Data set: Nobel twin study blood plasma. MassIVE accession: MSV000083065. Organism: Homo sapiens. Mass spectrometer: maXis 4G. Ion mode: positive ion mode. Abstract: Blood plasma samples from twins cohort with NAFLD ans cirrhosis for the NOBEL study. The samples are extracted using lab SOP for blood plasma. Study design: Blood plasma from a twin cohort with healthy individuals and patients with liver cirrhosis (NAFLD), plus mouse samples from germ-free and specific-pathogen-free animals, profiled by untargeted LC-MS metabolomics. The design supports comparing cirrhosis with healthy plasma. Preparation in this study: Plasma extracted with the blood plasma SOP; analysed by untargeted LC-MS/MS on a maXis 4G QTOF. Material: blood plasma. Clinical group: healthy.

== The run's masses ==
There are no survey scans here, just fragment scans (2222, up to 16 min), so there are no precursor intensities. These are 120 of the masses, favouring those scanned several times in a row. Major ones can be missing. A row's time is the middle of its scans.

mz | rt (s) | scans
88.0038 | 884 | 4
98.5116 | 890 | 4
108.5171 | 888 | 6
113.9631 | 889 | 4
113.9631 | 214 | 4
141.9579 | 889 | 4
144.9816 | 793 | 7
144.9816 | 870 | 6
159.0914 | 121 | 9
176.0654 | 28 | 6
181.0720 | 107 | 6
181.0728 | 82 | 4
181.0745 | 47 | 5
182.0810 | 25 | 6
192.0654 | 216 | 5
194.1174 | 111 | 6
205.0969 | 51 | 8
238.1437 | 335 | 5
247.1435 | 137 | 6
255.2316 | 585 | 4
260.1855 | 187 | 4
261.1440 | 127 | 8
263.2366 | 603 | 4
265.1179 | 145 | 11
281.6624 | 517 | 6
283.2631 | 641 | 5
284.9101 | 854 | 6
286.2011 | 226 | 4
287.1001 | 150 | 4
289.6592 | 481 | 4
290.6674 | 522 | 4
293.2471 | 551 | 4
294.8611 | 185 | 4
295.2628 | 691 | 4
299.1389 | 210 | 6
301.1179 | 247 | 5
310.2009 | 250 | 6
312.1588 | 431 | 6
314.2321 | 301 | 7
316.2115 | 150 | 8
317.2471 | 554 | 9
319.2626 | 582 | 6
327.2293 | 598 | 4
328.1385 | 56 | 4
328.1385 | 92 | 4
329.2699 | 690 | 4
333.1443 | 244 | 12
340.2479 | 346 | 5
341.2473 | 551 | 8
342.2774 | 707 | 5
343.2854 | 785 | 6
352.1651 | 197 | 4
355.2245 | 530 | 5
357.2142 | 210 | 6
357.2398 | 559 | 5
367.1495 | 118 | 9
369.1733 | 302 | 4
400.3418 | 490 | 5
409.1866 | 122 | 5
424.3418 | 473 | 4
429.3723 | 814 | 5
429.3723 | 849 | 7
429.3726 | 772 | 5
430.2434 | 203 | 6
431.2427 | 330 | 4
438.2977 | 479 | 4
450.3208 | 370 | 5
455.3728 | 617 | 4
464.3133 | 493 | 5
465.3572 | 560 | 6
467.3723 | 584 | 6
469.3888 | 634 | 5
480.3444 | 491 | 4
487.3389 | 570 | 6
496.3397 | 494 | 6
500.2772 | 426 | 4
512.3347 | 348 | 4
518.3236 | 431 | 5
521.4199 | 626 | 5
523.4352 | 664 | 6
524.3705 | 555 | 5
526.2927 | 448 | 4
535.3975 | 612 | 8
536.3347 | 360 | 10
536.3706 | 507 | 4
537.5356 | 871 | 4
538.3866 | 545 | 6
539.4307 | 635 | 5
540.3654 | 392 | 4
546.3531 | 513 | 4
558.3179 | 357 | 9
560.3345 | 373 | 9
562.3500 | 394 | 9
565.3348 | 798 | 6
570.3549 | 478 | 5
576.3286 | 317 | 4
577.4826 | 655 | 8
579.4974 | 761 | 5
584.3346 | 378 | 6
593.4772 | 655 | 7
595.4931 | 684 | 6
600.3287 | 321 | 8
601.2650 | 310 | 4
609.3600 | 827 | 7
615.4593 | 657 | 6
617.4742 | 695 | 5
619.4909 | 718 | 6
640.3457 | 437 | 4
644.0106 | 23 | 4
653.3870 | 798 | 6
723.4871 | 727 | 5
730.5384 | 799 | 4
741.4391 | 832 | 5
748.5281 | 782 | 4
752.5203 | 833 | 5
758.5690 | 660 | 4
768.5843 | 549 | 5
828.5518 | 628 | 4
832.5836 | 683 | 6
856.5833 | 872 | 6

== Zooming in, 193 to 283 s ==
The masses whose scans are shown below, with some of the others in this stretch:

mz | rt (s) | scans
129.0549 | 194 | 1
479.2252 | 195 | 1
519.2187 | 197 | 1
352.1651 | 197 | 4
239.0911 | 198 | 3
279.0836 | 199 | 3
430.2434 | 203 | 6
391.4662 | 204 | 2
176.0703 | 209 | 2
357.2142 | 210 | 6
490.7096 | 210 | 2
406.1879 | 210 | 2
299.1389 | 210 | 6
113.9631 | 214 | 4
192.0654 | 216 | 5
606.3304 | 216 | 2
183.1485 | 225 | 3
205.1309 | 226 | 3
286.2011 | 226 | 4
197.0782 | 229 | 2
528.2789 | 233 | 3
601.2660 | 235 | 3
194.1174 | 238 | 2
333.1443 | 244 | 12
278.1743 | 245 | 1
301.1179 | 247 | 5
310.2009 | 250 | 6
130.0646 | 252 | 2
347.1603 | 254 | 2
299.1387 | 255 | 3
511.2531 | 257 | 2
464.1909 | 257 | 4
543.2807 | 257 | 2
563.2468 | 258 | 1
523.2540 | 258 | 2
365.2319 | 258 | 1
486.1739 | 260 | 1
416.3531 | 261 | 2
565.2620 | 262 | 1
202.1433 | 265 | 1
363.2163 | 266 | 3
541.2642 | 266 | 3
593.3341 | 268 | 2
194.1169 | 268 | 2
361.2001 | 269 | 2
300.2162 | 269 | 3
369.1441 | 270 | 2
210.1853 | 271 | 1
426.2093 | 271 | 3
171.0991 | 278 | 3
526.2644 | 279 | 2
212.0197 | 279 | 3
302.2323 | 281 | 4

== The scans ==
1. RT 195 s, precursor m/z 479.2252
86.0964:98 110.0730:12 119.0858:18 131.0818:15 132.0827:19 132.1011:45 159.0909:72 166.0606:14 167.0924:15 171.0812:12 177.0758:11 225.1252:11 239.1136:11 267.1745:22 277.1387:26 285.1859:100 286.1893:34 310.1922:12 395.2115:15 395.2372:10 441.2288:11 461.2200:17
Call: Small ions: 167.0924 C7H11N4O+, 159.0909 C10H11N2+, 132.1011 C6H14NO2+, 119.0858 C9H11+, 86.0964 C5H12N+.

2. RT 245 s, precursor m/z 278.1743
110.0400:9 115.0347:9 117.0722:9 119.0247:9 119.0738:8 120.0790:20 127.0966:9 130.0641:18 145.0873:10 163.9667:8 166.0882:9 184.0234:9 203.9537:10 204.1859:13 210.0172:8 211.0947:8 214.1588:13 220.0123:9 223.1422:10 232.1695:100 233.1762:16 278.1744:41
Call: The ion is C16H24NO3+.

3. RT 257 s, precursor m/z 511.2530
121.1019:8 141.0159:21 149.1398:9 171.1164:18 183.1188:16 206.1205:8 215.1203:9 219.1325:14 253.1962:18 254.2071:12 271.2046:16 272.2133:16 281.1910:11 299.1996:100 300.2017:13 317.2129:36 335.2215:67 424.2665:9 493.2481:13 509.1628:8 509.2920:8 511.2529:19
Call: Fragments: 335.2215 C20H31O4+, 299.1996 C20H27O2+. The ion is C26H39O10+.

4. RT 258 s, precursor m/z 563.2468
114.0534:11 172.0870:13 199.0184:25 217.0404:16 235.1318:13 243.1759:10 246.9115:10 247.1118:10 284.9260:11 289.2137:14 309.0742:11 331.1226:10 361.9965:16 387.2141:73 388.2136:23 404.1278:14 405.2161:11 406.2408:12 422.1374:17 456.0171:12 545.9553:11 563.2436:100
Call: Ion formula probably C27H40NaO11+. This scan alone may not settle the call.

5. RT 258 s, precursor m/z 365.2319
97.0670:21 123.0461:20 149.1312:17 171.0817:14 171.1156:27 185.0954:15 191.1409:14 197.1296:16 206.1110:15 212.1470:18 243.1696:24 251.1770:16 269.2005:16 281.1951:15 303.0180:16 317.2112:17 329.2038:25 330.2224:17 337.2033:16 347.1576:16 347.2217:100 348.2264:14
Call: Ion C21H33O5+, likely [M+H]+ of C21H32O5; structure open. Some main peaks are unassigned, so the spectrum may be mixed.

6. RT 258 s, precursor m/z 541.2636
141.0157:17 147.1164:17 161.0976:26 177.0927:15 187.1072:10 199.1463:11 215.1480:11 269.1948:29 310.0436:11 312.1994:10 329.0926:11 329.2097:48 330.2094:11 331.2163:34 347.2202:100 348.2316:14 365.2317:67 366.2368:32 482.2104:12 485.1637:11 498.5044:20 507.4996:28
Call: Ion formula probably C27H41O11+. This scan alone may not settle the call.

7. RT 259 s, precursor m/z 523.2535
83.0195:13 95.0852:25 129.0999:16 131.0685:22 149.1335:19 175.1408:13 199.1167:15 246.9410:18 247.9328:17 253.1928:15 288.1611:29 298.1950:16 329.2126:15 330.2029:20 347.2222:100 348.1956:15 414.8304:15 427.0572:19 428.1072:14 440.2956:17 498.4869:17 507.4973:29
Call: Ion formula probably C27H39O10+. This scan alone may not settle the call. Some main peaks are unassigned, so the spectrum may be mixed.

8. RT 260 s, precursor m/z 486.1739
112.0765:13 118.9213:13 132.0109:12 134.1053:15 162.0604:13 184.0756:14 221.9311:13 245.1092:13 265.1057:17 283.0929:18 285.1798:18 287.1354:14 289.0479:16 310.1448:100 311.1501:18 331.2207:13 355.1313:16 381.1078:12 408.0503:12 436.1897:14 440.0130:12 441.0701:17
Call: Ion formula probably C23H29NNaO9+. This ion alone may not settle the call.

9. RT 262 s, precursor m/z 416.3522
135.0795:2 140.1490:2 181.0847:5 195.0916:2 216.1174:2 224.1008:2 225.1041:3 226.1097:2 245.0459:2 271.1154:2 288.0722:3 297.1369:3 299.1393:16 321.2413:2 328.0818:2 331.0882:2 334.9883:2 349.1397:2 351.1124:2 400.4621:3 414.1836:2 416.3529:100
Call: Ion formula probably C27H46NO2+. This scan alone may not settle the call.

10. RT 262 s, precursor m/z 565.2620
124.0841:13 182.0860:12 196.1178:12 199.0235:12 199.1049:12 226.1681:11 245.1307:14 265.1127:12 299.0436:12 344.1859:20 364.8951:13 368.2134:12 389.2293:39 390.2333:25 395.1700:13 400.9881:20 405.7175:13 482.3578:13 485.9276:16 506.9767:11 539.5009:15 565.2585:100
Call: Ion formula probably C27H42NaO11+. This ion alone may not settle the call.

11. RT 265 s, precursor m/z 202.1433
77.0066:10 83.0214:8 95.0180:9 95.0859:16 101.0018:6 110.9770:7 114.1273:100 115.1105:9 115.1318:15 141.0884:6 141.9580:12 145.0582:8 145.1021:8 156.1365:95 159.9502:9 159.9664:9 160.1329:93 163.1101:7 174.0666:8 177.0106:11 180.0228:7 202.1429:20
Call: Ion C10H20NO3+, likely [M+H]+ of C10H19NO3; structure open. This scan alone may not settle the call.
Ranked candidates for C10H19NO3 [M+H]+: N-Acetylaminooctanoic acid, CCCCCCC(NC(C)=O)C(=O)O: 0.34 | 2-acetamido-3-methyl-2-propan-2-ylbutanoic acid, CC(=O)NC(C(=O)O)(C(C)C)C(C)C: 0.04 | not listed: 0.62

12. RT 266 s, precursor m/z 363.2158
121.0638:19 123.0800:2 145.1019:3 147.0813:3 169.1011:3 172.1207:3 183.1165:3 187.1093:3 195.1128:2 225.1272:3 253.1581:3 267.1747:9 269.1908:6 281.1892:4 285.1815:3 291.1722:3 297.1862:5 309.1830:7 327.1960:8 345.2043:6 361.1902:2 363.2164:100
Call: [M+H]+ of C21H30O5; probably Hydrocortisone, CC12CCC(=O)C=C1CCC1C2C(O)CC2(C)C1CCC2(O)C(=O)CO or a near isomer.

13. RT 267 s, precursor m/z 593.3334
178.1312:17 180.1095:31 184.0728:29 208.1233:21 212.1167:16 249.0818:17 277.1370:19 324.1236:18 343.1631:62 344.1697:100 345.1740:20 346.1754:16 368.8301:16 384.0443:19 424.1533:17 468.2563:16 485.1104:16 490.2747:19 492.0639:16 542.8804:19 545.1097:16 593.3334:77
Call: The ion is C33H45N4O6+. This scan alone may not settle the call.

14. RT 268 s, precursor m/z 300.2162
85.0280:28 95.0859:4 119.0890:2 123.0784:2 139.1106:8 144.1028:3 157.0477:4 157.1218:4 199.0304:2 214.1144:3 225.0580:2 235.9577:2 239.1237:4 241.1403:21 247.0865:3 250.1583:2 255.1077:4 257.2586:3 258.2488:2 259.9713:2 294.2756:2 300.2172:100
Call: The ion is C16H30NO4+. Class: Fatty Acyls.

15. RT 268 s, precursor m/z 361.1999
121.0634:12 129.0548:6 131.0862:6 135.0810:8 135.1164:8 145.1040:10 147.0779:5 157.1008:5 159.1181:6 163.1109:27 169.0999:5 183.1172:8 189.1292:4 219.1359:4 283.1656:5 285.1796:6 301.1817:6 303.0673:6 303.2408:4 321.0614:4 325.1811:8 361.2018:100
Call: The ion is C21H29O5+.

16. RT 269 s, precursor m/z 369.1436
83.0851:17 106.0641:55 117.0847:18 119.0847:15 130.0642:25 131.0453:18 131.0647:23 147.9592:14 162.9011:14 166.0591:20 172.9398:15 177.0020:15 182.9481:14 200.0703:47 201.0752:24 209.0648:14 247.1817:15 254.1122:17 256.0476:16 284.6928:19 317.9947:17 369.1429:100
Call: Ion formula probably C20H21N2O5+. This scan alone may not settle the call.

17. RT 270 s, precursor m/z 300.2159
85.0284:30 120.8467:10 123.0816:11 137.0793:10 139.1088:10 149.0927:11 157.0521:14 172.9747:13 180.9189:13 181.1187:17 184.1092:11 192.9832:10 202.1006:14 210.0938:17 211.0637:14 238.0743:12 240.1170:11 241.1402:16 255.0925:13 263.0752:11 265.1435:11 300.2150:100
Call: The ion is C16H30NO4+. This scan alone may not settle the call. Some main peaks are unassigned, so the spectrum may be mixed.

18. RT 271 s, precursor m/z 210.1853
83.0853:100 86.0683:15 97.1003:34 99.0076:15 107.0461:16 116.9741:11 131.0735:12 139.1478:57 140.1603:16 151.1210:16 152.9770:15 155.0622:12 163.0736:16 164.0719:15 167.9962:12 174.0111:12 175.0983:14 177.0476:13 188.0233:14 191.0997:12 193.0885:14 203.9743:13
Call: Ion formula probably C13H24NO+. Some main peaks are unassigned, so the spectrum may be mixed.

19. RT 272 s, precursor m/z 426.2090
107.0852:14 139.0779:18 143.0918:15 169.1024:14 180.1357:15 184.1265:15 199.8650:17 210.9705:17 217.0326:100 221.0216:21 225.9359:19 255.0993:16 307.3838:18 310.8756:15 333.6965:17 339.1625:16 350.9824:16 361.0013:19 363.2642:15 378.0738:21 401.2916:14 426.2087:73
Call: Ion formula probably C19H33NNaO8+. This scan alone may not settle the call.

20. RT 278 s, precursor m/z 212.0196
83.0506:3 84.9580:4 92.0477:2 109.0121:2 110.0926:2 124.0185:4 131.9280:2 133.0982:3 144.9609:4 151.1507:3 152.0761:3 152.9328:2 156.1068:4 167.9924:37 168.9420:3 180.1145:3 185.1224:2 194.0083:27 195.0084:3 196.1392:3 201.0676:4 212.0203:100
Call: Ion formula probably C9H10NOS2+.
Ranked candidates for C9H9NOS2 [M+H]+: 2-(1,3-benzothiazol-2-ylsulfanyl)ethanol, OCCSc1nc2ccccc2s1: 0.43 | not listed: 0.57

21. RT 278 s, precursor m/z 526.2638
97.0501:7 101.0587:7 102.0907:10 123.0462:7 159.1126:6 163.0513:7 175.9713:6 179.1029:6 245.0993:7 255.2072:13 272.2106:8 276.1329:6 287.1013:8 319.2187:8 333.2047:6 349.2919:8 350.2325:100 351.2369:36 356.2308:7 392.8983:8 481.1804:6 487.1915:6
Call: Ion formula probably C26H40NO10+. This scan alone may not settle the call.

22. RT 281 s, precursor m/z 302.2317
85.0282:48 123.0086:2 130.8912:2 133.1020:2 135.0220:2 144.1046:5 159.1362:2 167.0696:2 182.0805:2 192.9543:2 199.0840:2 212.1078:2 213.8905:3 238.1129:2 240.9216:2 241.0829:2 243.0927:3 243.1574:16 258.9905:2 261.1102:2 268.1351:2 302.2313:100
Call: The ion is C16H32NO4+. Class: Fatty Acyls.

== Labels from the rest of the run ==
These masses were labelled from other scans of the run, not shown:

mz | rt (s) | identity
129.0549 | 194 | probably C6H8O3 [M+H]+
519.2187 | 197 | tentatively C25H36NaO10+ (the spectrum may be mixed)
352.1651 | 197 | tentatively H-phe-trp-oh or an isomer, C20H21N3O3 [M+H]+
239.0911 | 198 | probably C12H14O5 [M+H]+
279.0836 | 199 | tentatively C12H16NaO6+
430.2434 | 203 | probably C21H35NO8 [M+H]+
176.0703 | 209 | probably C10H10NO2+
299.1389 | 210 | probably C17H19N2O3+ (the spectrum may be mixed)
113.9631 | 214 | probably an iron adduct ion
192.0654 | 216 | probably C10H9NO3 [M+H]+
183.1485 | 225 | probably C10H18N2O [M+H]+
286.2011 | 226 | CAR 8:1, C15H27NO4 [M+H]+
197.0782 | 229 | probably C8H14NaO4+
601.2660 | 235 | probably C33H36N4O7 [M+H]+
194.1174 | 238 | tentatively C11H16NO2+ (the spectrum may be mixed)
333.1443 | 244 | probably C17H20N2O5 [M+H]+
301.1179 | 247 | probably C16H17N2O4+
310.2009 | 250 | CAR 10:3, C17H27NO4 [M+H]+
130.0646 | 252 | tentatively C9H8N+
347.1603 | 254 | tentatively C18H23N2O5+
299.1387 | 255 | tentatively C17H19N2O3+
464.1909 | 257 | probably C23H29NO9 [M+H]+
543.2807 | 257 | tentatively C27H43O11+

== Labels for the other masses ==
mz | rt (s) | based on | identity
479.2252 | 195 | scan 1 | unknown
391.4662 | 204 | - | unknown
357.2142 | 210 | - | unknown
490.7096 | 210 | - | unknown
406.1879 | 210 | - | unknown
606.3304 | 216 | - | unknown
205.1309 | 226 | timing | probably [M+Na]+ of the molecule that gives 183.1485 (C10H18N2O)
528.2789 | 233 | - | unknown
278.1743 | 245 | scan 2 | C16H24NO3+
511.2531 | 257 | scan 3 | C26H39O10+
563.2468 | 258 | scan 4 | tentatively C27H40NaO11+
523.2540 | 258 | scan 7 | tentatively C27H39O10+ (the spectrum may be mixed)
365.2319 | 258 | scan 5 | probably C21H32O5 [M+H]+ (the spectrum may be mixed)
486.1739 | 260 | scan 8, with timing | probably [M+Na]+ of the molecule that gives 464.1909 (C23H29NO9)
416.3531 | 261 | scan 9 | tentatively C27H46NO2+
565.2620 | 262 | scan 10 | tentatively C27H42NaO11+
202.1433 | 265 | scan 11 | probably C10H19NO3 [M+H]+
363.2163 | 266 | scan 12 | likely Hydrocortisone or an isomer, C21H30O5 [M+H]+
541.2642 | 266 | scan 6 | tentatively C27H41O11+
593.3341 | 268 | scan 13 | probably C33H45N4O6+
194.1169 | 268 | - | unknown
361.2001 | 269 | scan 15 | probably C21H29O5+
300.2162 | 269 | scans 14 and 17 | C16H30NO4+
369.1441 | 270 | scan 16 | tentatively C20H21N2O5+
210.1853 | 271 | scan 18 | tentatively C13H24NO+ (the spectrum may be mixed)
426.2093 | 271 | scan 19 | tentatively C19H33NNaO8+
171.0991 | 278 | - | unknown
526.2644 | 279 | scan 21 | tentatively C26H40NO10+
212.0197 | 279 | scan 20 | tentatively C9H10NOS2+
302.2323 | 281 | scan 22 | C16H32NO4+

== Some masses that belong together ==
- At 225 s, 2 masses probably come from one molecule, C10H18N2O: 183.1485 [M+H]+ and 205.1309 [M+Na]+.
- At 257 s, 2 masses probably come from one molecule, C23H29NO9: 464.1909 [M+H]+ and 486.1739 [M+Na]+.